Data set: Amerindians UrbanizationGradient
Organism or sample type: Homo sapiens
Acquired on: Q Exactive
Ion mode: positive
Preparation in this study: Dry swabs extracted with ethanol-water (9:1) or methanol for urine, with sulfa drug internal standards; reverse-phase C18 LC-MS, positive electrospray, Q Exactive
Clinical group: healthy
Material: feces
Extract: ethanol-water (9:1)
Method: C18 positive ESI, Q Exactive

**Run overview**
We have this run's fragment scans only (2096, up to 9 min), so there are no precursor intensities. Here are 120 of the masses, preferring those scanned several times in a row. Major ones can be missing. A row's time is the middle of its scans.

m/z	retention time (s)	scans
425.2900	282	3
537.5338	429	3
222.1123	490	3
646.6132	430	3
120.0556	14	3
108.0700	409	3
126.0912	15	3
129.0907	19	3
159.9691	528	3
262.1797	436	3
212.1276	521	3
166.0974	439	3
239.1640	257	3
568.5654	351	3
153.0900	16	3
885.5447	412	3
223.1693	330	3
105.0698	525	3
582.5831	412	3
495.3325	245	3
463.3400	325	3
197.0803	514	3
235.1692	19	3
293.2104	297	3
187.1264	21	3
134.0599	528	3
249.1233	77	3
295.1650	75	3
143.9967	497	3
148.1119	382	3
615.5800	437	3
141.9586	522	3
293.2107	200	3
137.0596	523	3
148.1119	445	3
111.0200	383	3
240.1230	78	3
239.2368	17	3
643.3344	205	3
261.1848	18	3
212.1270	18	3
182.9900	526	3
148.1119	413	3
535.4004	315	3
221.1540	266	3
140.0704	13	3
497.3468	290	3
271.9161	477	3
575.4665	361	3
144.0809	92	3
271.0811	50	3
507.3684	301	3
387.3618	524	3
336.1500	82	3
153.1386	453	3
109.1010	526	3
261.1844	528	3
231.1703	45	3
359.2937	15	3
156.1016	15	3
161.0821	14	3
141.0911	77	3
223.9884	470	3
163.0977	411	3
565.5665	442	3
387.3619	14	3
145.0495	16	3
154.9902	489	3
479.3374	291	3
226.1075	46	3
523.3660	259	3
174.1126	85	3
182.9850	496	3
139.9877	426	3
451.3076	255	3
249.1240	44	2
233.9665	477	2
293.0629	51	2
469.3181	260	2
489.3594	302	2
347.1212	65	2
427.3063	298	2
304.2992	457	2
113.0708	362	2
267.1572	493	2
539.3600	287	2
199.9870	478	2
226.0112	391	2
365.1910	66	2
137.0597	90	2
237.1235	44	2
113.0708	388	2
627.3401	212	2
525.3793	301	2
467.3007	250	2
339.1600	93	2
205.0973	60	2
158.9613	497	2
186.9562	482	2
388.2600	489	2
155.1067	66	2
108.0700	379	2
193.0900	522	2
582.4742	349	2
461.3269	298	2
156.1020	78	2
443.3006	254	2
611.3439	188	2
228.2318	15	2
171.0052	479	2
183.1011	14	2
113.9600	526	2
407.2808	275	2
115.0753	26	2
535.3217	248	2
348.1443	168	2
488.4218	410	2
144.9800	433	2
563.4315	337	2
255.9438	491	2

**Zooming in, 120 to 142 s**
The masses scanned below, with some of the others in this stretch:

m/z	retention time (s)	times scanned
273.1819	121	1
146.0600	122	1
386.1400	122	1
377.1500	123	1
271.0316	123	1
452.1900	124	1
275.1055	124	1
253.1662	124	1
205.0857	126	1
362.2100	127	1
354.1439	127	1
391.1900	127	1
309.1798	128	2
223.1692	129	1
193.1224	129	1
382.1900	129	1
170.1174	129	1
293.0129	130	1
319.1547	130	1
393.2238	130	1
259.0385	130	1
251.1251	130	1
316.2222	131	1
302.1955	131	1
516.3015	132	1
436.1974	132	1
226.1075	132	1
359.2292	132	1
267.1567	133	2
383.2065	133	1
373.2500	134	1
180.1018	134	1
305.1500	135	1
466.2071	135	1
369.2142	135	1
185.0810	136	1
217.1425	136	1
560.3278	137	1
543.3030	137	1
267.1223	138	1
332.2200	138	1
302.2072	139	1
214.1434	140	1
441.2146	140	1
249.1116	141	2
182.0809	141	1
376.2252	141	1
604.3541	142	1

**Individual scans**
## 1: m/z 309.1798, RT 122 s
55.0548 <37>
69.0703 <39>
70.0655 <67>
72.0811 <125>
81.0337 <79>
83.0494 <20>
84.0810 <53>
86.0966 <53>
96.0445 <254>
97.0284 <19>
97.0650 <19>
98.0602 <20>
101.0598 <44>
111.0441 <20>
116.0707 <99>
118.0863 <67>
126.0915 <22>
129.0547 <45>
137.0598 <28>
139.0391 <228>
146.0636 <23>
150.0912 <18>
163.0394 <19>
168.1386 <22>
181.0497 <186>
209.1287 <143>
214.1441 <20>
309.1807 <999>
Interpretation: Ion formula probably C16H25N2O4+. The call may need more than this one scan. (p = 0.56).
Peak formulas, by exact mass:
- 55.0548 = C4H7+
- 69.0703 = C5H9+
- 70.0655 = C4H8N+
- 72.0811 = C4H10N+
- 81.0337 = C5H5O+
- 83.0494 = C5H7O+
- 84.0810 = C5H10N+
- 86.0966 = C5H12N+
- 96.0445 = C5H6NO+
- 97.0284 = C5H5O2+
- 97.0650 = C6H9O+
- 98.0602 = C5H8NO+
- 101.0598 = C5H9O2+
- 111.0441 = C6H7O2+
- 116.0707 = C5H10NO2+
- 118.0863 = C5H12NO2+
- 126.0915 = C7H12NO+
- 129.0547 = C6H9O3+
- 137.0598 = C8H9O2+
- 139.0391 = C7H7O3+
- 150.0912 = C9H12NO+
- 163.0394 = C9H7O3+
- 168.1386 = C10H18NO+
- 181.0497 = C9H9O4+
- 209.1287 = C11H17N2O2+
- 214.1441 = C11H20NO3+ (loss of C5H5NO)
- 309.1807 = C16H25N2O4+ precursor

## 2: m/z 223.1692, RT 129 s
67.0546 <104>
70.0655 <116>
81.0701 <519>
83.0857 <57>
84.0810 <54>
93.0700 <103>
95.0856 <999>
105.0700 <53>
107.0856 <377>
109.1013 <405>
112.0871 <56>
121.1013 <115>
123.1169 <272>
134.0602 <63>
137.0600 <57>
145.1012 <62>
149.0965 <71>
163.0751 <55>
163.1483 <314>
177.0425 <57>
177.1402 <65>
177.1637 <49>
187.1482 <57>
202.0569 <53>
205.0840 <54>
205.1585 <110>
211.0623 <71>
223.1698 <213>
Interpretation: Losses from the precursor: H2O to 205.1585, C2H4O2 to 163.1483. Fragments with one fitting formula: 163.1483 C12H19+, 123.1169 C9H15+, 109.1013 C8H13+, 107.0856 C8H11+, 105.0700 C8H9+, 95.0856 C7H11+, 93.0700 C7H9+, 83.0857 C6H11+, 81.0701 C6H9+, 67.0546 C5H7+.

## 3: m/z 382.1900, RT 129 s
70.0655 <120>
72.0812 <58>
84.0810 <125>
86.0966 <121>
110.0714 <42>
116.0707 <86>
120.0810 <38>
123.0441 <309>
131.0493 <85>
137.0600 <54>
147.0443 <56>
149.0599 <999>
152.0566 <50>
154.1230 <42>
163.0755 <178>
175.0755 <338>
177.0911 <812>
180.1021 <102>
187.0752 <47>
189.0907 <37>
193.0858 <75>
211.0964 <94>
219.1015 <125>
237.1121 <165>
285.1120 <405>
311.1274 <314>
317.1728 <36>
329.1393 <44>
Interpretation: Fragments with one fitting formula: 116.0707 C5H10NO2+, 86.0966 C5H12N+, 84.0810 C5H10N+, 72.0812 C4H10N+, 70.0655 C4H8N+.

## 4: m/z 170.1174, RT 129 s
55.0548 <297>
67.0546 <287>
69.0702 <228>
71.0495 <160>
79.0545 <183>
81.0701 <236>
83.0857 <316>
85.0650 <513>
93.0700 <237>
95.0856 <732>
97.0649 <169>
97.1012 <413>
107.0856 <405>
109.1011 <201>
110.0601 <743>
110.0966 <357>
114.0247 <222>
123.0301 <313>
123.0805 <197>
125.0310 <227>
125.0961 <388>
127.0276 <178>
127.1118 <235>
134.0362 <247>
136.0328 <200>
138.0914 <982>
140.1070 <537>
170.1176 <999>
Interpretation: Ion C9H16NO2+, likely [M+H]+ of C9H15NO2; structure open. (p = 0.81).
Peak formulas, by exact mass:
- 55.0548 = C4H7+
- 67.0546 = C5H7+
- 69.0702 = C5H9+
- 71.0495 = C4H7O+ (loss of C5H9NO)
- 79.0545 = C6H7+ (loss of C3H9NO2)
- 81.0701 = C6H9+ (loss of C3H7NO2)
- 83.0857 = C6H11+ (loss of C3H5NO2)
- 85.0650 = C5H9O+ (loss of C4H7NO)
- 93.0700 = C7H9+ (loss of C2H7NO2)
- 95.0856 = C7H11+ (loss of C2H5NO2)
- 97.0649 = C6H9O+ (loss of C3H7NO)
- 97.1012 = C7H13+ (loss of C2H3NO2)
- 107.0856 = C8H11+ (loss of CH5NO2)
- 109.1011 = C8H13+ (loss of CH3NO2)
- 110.0601 = C6H8NO+ (loss of C3H8O)
- 110.0966 = C7H12N+ (loss of C2H4O2)
- 123.0805 = C8H11O+ (loss of CH5NO)
- 125.0961 = C8H13O+ (loss of CH3NO)
- 127.1118 = C8H15O+ (loss of HNCO)
- 138.0914 = C8H12NO+ (loss of CH4O)
- 140.1070 = C8H14NO+ (loss of CH2O)
- 170.1176 = C9H16NO2+ precursor

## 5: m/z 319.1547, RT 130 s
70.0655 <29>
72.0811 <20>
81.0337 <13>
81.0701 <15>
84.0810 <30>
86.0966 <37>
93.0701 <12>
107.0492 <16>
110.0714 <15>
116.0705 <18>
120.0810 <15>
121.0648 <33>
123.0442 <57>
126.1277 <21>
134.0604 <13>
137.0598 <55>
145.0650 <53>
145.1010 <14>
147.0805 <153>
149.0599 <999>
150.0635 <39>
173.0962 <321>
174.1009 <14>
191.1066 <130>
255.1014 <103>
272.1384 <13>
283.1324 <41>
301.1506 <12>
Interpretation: Ion formula probably C18H23O5+. (p = 0.70).
Peak formulas, by exact mass:
- 123.0442 = C7H7O2+
- 137.0598 = C8H9O2+
- 145.0650 = C10H9O+
- 147.0805 = C10H11O+
- 149.0599 = C9H9O2+
- 173.0962 = C12H13O+
- 191.1066 = C12H15O2+
- 255.1014 = C16H15O3+
- 283.1324 = C18H19O3+ (loss of 2 H2O)

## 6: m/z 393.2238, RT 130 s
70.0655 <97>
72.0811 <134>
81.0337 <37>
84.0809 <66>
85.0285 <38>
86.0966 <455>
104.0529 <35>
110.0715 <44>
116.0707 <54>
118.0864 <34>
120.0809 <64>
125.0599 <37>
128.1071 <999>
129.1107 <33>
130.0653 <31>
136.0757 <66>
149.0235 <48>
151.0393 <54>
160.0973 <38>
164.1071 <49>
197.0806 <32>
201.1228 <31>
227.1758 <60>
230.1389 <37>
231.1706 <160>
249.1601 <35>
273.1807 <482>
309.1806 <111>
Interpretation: Ion C17H33N2O8+, likely [M+H]+ of C17H32N2O8; structure open. This scan alone may not settle the call. (p = 0.81).
Peak formulas, by exact mass:
- 70.0655 = C4H8N+
- 72.0811 = C4H10N+
- 84.0809 = C5H10N+
- 86.0966 = C5H12N+
- 116.0707 = C5H10NO2+
- 120.0809 = C8H10N+
- 128.1071 = C7H14NO+
- 136.0757 = C8H10NO+
- 149.0235 = C8H5O3+
- 151.0393 = C8H7O3+
- 164.1071 = C10H14NO+
- 227.1758 = C12H23N2O2+
- 231.1706 = C11H23N2O3+
- 273.1807 = C13H25N2O4+
- 309.1806 = C16H25N2O4+

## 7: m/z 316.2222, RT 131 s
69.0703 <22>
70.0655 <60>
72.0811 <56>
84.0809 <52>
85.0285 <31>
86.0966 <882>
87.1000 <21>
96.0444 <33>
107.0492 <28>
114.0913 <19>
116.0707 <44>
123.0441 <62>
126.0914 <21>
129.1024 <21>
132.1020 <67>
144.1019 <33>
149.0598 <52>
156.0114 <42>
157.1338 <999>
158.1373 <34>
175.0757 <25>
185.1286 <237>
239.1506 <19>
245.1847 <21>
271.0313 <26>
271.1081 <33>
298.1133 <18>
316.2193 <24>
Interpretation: Ion C15H30N3O4+, likely [M+H]+ of C15H29N3O4; structure open. (p = 0.97).
Possible structures for C15H29N3O4 [M+H]+ (probability):
- Ala-Ile-Ile, CCC(C)C(NC(=O)C(NC(=O)C(C)N)C(C)CC)C(=O)O 0.08
- Ala-Ile-Leu, CCC(C)C(NC(=O)C(C)N)C(=O)NC(CC(C)C)C(=O)O 0.06
- Ala-Leu-Ile, CCC(C)C(NC(=O)C(CC(C)C)NC(=O)C(C)N)C(=O)O 0.05
- Ala-Leu-Leu, CC(C)CC(NC(=O)C(CC(C)C)NC(=O)C(C)N)C(=O)O 0.03
- none of these 0.78
Peak formulas, by exact mass:
- 70.0655 = C4H8N+
- 72.0811 = C4H10N+
- 84.0809 = C5H10N+
- 86.0966 = C5H12N+
- 116.0707 = C5H10NO2+
- 123.0441 = C7H7O2+
- 132.1020 = C6H14NO2+
- 149.0598 = C9H9O2+
- 157.1338 = C8H17N2O+
- 185.1286 = C9H17N2O2+

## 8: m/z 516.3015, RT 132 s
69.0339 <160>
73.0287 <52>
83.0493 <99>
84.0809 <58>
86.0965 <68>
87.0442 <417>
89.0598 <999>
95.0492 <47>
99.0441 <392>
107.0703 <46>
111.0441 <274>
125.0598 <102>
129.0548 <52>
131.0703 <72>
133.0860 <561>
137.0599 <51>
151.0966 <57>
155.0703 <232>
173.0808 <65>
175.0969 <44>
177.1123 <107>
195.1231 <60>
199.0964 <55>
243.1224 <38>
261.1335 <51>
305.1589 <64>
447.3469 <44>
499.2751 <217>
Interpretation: Ion formula probably C22H46NO12+. (p = 0.69).
Possible structures for C22H42O12 [M+NH4]+ (probability):
- OCCOCCOCCOCCOC1COC2C(OCCOCCOCCOCCO)COC12 0.28
- O=C(CCCCC(=O)OCCOCCOCCOCCO)OCCOCCOCCOCCO 0.06
- OCCOCCOCCOCCOCCOC1COC2C(OCCOCCOCCO)COC12 (in silico) 0.03
- none of these 0.63
Peak formulas, by exact mass:
- 69.0339 = C4H5O+
- 73.0287 = C3H5O2+
- 83.0493 = C5H7O+
- 87.0442 = C4H7O2+
- 89.0598 = C4H9O2+
- 95.0492 = C6H7O+
- 99.0441 = C5H7O2+
- 107.0703 = C4H11O3+
- 111.0441 = C6H7O2+
- 125.0598 = C7H9O2+
- 129.0548 = C6H9O3+
- 131.0703 = C6H11O3+
- 133.0860 = C6H13O3+
- 137.0599 = C8H9O2+
- 151.0966 = C6H15O4+
- 155.0703 = C8H11O3+
- 173.0808 = C8H13O4+
- 175.0969 = C8H15O4+
- 177.1123 = C8H17O4+
- 195.1231 = C8H19O5+
- 199.0964 = C10H15O4+
- 261.1335 = C12H21O6+
- 499.2751 = C22H43O12+ (loss of NH3)

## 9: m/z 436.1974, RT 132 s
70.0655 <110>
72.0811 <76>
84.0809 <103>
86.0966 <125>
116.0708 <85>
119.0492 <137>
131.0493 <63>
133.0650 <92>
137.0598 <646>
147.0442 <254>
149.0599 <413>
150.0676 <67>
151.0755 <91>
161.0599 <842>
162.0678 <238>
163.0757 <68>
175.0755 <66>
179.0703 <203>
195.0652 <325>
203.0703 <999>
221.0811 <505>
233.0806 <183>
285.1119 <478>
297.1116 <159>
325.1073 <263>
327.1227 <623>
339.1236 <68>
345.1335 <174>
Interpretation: Composition C22H30NO8+; not identified further. (p = 0.94).
Peak formulas, by exact mass:
- 119.0492 = C8H7O+
- 131.0493 = C9H7O+
- 133.0650 = C9H9O+
- 137.0598 = C8H9O2+
- 147.0442 = C9H7O2+
- 149.0599 = C9H9O2+
- 151.0755 = C9H11O2+
- 161.0599 = C10H9O2+
- 162.0678 = C10H10O2+•
- 163.0757 = C10H11O2+
- 175.0755 = C11H11O2+
- 179.0703 = C10H11O3+
- 195.0652 = C10H11O4+
- 203.0703 = C12H11O3+
- 221.0811 = C12H13O4+
- 233.0806 = C13H13O4+
- 285.1119 = C17H17O4+
- 325.1073 = C19H17O5+
- 327.1227 = C19H19O5+
- 339.1236 = C20H19O5+
- 345.1335 = C19H21O6+ (loss of C3H9NO2)

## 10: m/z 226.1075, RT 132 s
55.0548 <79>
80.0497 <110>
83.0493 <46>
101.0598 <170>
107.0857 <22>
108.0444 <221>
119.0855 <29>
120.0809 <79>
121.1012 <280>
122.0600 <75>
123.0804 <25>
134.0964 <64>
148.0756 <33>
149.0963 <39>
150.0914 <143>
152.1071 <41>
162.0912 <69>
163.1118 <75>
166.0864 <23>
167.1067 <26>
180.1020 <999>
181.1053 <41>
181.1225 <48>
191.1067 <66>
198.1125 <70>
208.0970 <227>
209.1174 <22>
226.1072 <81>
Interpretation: Ion C11H16NO4+, likely [M+H]+ of C11H15NO4; structure open. (p = 0.96).
Possible structures for C11H15NO4 [M+H]+ (probability):
- 5-[2-formyl-5-(hydroxymethyl)pyrrol-1-yl]pentanoic acid, O=Cc1ccc(CO)n1CCCCC(=O)O (in silico) 0.11
- none of these 0.89
Peak formulas, by exact mass:
- 55.0548 = C4H7+
- 80.0497 = C5H6N+
- 83.0493 = C5H7O+
- 101.0598 = C5H9O2+
- 108.0444 = C6H6NO+
- 120.0809 = C8H10N+
- 122.0600 = C7H8NO+
- 134.0964 = C9H12N+ (loss of C2H4O4)
- 150.0914 = C9H12NO+ (loss of C2H4O3)
- 152.1071 = C9H14NO+ (loss of C2H2O3)
- 162.0912 = C10H12NO+ (loss of CH2O2 + H2O)
- 180.1020 = C10H14NO2+ (loss of CH2O2)
- 198.1125 = C10H16NO3+ (loss of CO)
- 208.0970 = C11H14NO3+ (loss of H2O)
- 226.1072 = C11H16NO4+ precursor

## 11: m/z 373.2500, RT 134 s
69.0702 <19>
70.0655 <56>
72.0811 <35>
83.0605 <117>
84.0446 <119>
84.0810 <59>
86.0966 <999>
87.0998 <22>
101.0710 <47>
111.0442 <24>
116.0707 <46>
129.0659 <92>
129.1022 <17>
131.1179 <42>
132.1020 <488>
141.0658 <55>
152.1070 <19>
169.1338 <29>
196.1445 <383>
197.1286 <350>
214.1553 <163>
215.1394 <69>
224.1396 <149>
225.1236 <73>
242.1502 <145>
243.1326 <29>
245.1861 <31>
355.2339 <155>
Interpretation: Fragments with one fitting formula: 86.0966 C5H12N+, 84.0810 C5H10N+, 84.0446 C4H6NO+, 83.0605 C4H7N2+, 70.0655 C4H8N+. Candidate ion formulas, none certain: C22H33N2O3+ 0.43; C19H37N2O3S+ 0.21.

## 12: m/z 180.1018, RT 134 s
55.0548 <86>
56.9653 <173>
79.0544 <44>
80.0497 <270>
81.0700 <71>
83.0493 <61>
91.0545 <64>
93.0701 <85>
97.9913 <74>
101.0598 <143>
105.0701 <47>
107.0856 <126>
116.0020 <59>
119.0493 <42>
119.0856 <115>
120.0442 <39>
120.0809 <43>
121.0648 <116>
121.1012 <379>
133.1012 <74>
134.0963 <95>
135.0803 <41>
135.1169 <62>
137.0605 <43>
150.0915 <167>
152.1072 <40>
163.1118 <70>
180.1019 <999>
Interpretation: Composition C10H14NO2+; not identified further. (p = 0.99).
Peak formulas, by exact mass:
- 55.0548 = C4H7+
- 79.0544 = C6H7+
- 80.0497 = C5H6N+
- 81.0700 = C6H9+ (loss of C4H5NO2)
- 83.0493 = C5H7O+ (loss of C5H7NO)
- 91.0545 = C7H7+ (loss of C3H7NO2)
- 93.0701 = C7H9+ (loss of C3H5NO2)
- 101.0598 = C5H9O2+ (loss of C5H5N)
- 105.0701 = C8H9+ (loss of C2H5NO2)
- 107.0856 = C8H11+ (loss of C2H3NO2)
- 119.0493 = C8H7O+ (loss of C2H7NO)
- 119.0856 = C9H11+ (loss of CH3NO2)
- 120.0442 = C7H6NO+ (loss of C3H8O)
- 120.0809 = C8H10N+ (loss of C2H4O2)
- 121.0648 = C8H9O+ (loss of C2H5NO)
- 134.0963 = C9H12N+ (loss of CH2O2)
- 135.0803 = C9H11O+ (loss of CH3NO)
- 137.0605 = C8H9O2+ (loss of C2H5N)
- 150.0915 = C9H12NO+ (loss of CH2O)
- 152.1072 = C9H14NO+ (loss of CO)
- 180.1019 = C10H14NO2+ precursor

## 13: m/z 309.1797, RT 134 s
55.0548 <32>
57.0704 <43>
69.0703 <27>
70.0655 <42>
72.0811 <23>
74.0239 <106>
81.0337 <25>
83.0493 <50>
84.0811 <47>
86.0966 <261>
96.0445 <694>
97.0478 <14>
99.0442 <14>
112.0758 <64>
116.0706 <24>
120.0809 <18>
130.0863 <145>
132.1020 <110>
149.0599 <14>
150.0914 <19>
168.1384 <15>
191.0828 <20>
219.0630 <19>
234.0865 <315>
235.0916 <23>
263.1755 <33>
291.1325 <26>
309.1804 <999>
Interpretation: Ion formula probably C16H25N2O4+. (p = 0.71). Class: Carboxylic acids and derivatives.
Peak formulas, by exact mass:
- 55.0548 = C4H7+
- 57.0704 = C4H9+
- 70.0655 = C4H8N+
- 74.0239 = C2H4NO2+
- 83.0493 = C5H7O+
- 84.0811 = C5H10N+
- 86.0966 = C5H12N+
- 96.0445 = C5H6NO+
- 112.0758 = C6H10NO+
- 130.0863 = C6H12NO2+
- 132.1020 = C6H14NO2+
- 263.1755 = C15H23N2O2+ (loss of CH2O2)
- 309.1804 = C16H25N2O4+ precursor

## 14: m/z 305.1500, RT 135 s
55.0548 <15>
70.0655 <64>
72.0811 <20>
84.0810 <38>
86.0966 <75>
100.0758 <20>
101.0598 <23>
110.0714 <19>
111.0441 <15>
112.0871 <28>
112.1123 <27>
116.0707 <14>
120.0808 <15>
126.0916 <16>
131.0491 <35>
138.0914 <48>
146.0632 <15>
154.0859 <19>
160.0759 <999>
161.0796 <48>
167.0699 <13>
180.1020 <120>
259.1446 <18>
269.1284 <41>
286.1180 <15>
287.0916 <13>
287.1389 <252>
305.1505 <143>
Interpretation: Ion C16H21N2O4+, likely [M+H]+ of C16H20N2O4; structure open. (p = 0.96). Class: Indoles and derivatives.
Possible structures for C16H20N2O4 [M+H]+ (probability):
- O=C(O)CCCCC(=O)NCCc1c[nH]c2ccc(O)cc12 (in silico) 0.20
- none of these 0.80
Peak formulas, by exact mass:
- 70.0655 = C4H8N+
- 86.0966 = C5H12N+
- 138.0914 = C8H12NO+
- 160.0759 = C10H10NO+
- 180.1020 = C10H14NO2+
- 269.1284 = C16H17N2O2+ (loss of 2 H2O)
- 287.1389 = C16H19N2O3+ (loss of H2O)
- 305.1505 = C16H21N2O4+ precursor

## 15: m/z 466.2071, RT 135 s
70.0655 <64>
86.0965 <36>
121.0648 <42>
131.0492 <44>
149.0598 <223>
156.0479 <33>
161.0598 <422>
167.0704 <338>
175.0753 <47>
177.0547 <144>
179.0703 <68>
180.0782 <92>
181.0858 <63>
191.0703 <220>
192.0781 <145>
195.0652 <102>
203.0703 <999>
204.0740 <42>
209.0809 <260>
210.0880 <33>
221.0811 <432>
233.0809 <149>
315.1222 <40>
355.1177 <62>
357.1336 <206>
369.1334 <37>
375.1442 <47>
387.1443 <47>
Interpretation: Ion C23H32NO9+, likely [M+NH4]+ of C23H28O9; structure open. (p = 0.99).
Peak formulas, by exact mass:
- 121.0648 = C8H9O+
- 131.0492 = C9H7O+
- 149.0598 = C9H9O2+
- 161.0598 = C10H9O2+
- 167.0704 = C9H11O3+
- 175.0753 = C11H11O2+
- 177.0547 = C10H9O3+
- 179.0703 = C10H11O3+
- 181.0858 = C10H13O3+
- 191.0703 = C11H11O3+
- 192.0781 = C11H12O3+•
- 195.0652 = C10H11O4+
- 203.0703 = C12H11O3+
- 209.0809 = C11H13O4+
- 221.0811 = C12H13O4+
- 233.0809 = C13H13O4+
- 315.1222 = C18H19O5+
- 355.1177 = C20H19O6+
- 357.1336 = C20H21O6+
- 375.1442 = C20H23O7+ (loss of C3H9NO2)
- 387.1443 = C21H23O7+

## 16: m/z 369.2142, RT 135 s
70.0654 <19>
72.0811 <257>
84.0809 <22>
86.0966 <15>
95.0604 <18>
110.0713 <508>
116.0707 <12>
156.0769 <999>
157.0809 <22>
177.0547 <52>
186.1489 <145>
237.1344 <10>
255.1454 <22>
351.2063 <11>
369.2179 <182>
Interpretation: Ion C17H29N4O5+, likely [M+H]+ of C17H28N4O5; structure open. (p = 0.99). Class: Carboxylic acids and derivatives.
Peak formulas, by exact mass:
- 72.0811 = C4H10N+
- 110.0713 = C5H8N3+
- 156.0769 = C6H10N3O2+
- 177.0547 = C10H9O3+
- 186.1489 = C10H20NO2+

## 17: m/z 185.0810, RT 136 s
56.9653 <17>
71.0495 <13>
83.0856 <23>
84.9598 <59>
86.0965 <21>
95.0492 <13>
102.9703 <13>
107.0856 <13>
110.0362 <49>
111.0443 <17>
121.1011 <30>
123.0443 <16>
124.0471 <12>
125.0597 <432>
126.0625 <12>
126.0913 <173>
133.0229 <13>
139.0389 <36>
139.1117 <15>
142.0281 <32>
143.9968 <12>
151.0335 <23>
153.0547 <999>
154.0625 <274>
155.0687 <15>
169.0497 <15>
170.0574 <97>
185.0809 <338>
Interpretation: Ion C9H13O4+, likely [M+H]+ of C9H12O4; structure open. (p = 0.97).
Possible structures for C9H12O4 [M+H]+ (probability):
- 2,4,5-trimethoxyphenol, COc1cc(OC)c(OC)cc1O 0.10
- 3,4,5-Trimethoxyphenol, COc1cc(O)cc(OC)c1OC 0.08
- none of these 0.82
Peak formulas, by exact mass:
- 125.0597 = C7H9O2+ (loss of C2H4O2)
- 153.0547 = C8H9O3+ (loss of CH4O)
- 154.0625 = C8H10O3+•
- 185.0809 = C9H13O4+ precursor

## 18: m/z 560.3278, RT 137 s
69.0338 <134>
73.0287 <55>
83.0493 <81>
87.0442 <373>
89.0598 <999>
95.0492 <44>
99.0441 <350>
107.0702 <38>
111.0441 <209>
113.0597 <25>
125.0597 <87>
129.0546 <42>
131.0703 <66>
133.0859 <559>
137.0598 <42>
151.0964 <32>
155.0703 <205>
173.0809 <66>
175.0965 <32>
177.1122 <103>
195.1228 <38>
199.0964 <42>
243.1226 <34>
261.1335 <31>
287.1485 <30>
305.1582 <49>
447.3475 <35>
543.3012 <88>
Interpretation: Ion C24H50NO13+, likely [M+NH4]+ of C24H46O13; structure open. (p = 0.98).
Peak formulas, by exact mass:
- 69.0338 = C4H5O+
- 73.0287 = C3H5O2+
- 83.0493 = C5H7O+
- 87.0442 = C4H7O2+
- 89.0598 = C4H9O2+
- 95.0492 = C6H7O+
- 99.0441 = C5H7O2+
- 111.0441 = C6H7O2+
- 125.0597 = C7H9O2+
- 129.0546 = C6H9O3+
- 131.0703 = C6H11O3+
- 133.0859 = C6H13O3+
- 137.0598 = C8H9O2+
- 155.0703 = C8H11O3+
- 173.0809 = C8H13O4+
- 177.1122 = C8H17O4+
- 199.0964 = C10H15O4+
- 305.1582 = C14H25O7+
- 543.3012 = C24H47O13+ (loss of NH3)

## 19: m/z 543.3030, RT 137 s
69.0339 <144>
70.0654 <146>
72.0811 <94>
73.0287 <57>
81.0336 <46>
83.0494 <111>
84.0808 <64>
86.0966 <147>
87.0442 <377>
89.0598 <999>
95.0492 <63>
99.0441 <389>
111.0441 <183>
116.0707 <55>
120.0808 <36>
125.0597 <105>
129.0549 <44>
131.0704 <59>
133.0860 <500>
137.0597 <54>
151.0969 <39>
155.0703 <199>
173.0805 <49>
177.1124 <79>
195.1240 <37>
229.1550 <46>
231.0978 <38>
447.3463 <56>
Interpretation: Appears at about the same time as scan 18, and the two masses fit one molecule, C24H46O13, as [M+NH4]+ there and [M+H]+ here. Without that clue: Fragments with one fitting formula: 116.0707 C5H10NO2+, 89.0598 C4H9O2+, 87.0442 C4H7O2+, 86.0966 C5H12N+, 84.0808 C5H10N+, 73.0287 C3H5O2+, 72.0811 C4H10N+, 70.0654 C4H8N+.

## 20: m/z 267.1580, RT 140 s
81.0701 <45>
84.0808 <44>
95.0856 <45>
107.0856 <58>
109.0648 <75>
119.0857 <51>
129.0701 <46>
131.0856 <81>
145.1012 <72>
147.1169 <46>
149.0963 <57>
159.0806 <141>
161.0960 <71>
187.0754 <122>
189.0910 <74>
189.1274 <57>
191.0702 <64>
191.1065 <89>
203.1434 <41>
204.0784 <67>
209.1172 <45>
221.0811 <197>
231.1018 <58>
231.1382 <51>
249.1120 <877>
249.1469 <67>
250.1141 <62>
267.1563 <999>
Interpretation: Fragments with one fitting formula: 147.1169 C11H15+, 145.1012 C11H13+, 131.0856 C10H11+, 119.0857 C9H11+, 107.0856 C8H11+, 95.0856 C7H11+, 81.0701 C6H9+.

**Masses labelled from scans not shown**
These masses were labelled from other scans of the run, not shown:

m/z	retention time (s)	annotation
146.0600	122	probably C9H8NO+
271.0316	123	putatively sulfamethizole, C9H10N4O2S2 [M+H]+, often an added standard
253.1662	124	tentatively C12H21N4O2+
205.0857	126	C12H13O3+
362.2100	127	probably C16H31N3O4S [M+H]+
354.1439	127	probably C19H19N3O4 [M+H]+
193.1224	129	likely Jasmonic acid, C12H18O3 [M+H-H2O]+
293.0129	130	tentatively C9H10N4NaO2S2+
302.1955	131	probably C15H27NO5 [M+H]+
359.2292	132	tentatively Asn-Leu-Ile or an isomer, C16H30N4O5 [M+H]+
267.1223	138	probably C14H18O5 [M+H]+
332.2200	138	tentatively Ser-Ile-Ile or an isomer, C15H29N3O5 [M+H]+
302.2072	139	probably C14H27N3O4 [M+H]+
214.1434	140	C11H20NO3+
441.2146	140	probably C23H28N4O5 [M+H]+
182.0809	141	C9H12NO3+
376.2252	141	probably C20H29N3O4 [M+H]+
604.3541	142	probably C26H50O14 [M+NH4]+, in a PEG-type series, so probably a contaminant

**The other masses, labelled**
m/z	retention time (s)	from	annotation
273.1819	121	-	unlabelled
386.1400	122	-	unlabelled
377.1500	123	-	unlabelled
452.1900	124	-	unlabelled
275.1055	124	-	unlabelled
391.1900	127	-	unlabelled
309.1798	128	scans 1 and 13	tentatively C16H25N2O4+
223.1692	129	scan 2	unlabelled
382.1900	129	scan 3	unlabelled
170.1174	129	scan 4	probably C9H15NO2 [M+H]+
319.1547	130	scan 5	tentatively C18H23O5+
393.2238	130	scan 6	probably C17H32N2O8 [M+H]+
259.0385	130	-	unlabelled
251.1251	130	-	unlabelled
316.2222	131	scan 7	probably C15H29N3O4 [M+H]+
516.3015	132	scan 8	tentatively C22H46NO12+, in a PEG-type series, so probably a contaminant
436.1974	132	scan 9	C22H30NO8+
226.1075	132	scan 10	probably C11H15NO4 [M+H]+
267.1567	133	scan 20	unlabelled
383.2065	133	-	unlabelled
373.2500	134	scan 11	unlabelled
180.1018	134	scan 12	C10H14NO2+
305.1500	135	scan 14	probably C16H20N2O4 [M+H]+
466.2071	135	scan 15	probably C23H28O9 [M+NH4]+
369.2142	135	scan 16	probably C17H28N4O5 [M+H]+
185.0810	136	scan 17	probably C9H12O4 [M+H]+
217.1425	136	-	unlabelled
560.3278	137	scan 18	probably C24H46O13 [M+NH4]+, in a PEG-type series, so probably a contaminant
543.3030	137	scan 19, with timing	probably [M+H]+ of the molecule that gives 560.3278 (C24H46O13), in a PEG-type series, so probably a contaminant
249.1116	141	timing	probably [M+H-H2O]+ of the molecule that gives 267.1223 (C14H18O5)

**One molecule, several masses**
- At 137 s, 2 masses probably come from one molecule, C24H46O13, in a PEG-type series, so probably a contaminant: 560.3278 [M+NH4]+ and 543.3030 [M+H]+.
- At 138 s, 2 masses probably come from one molecule, C14H18O5: 267.1223 [M+H]+ and 249.1116 [M+H-H2O]+.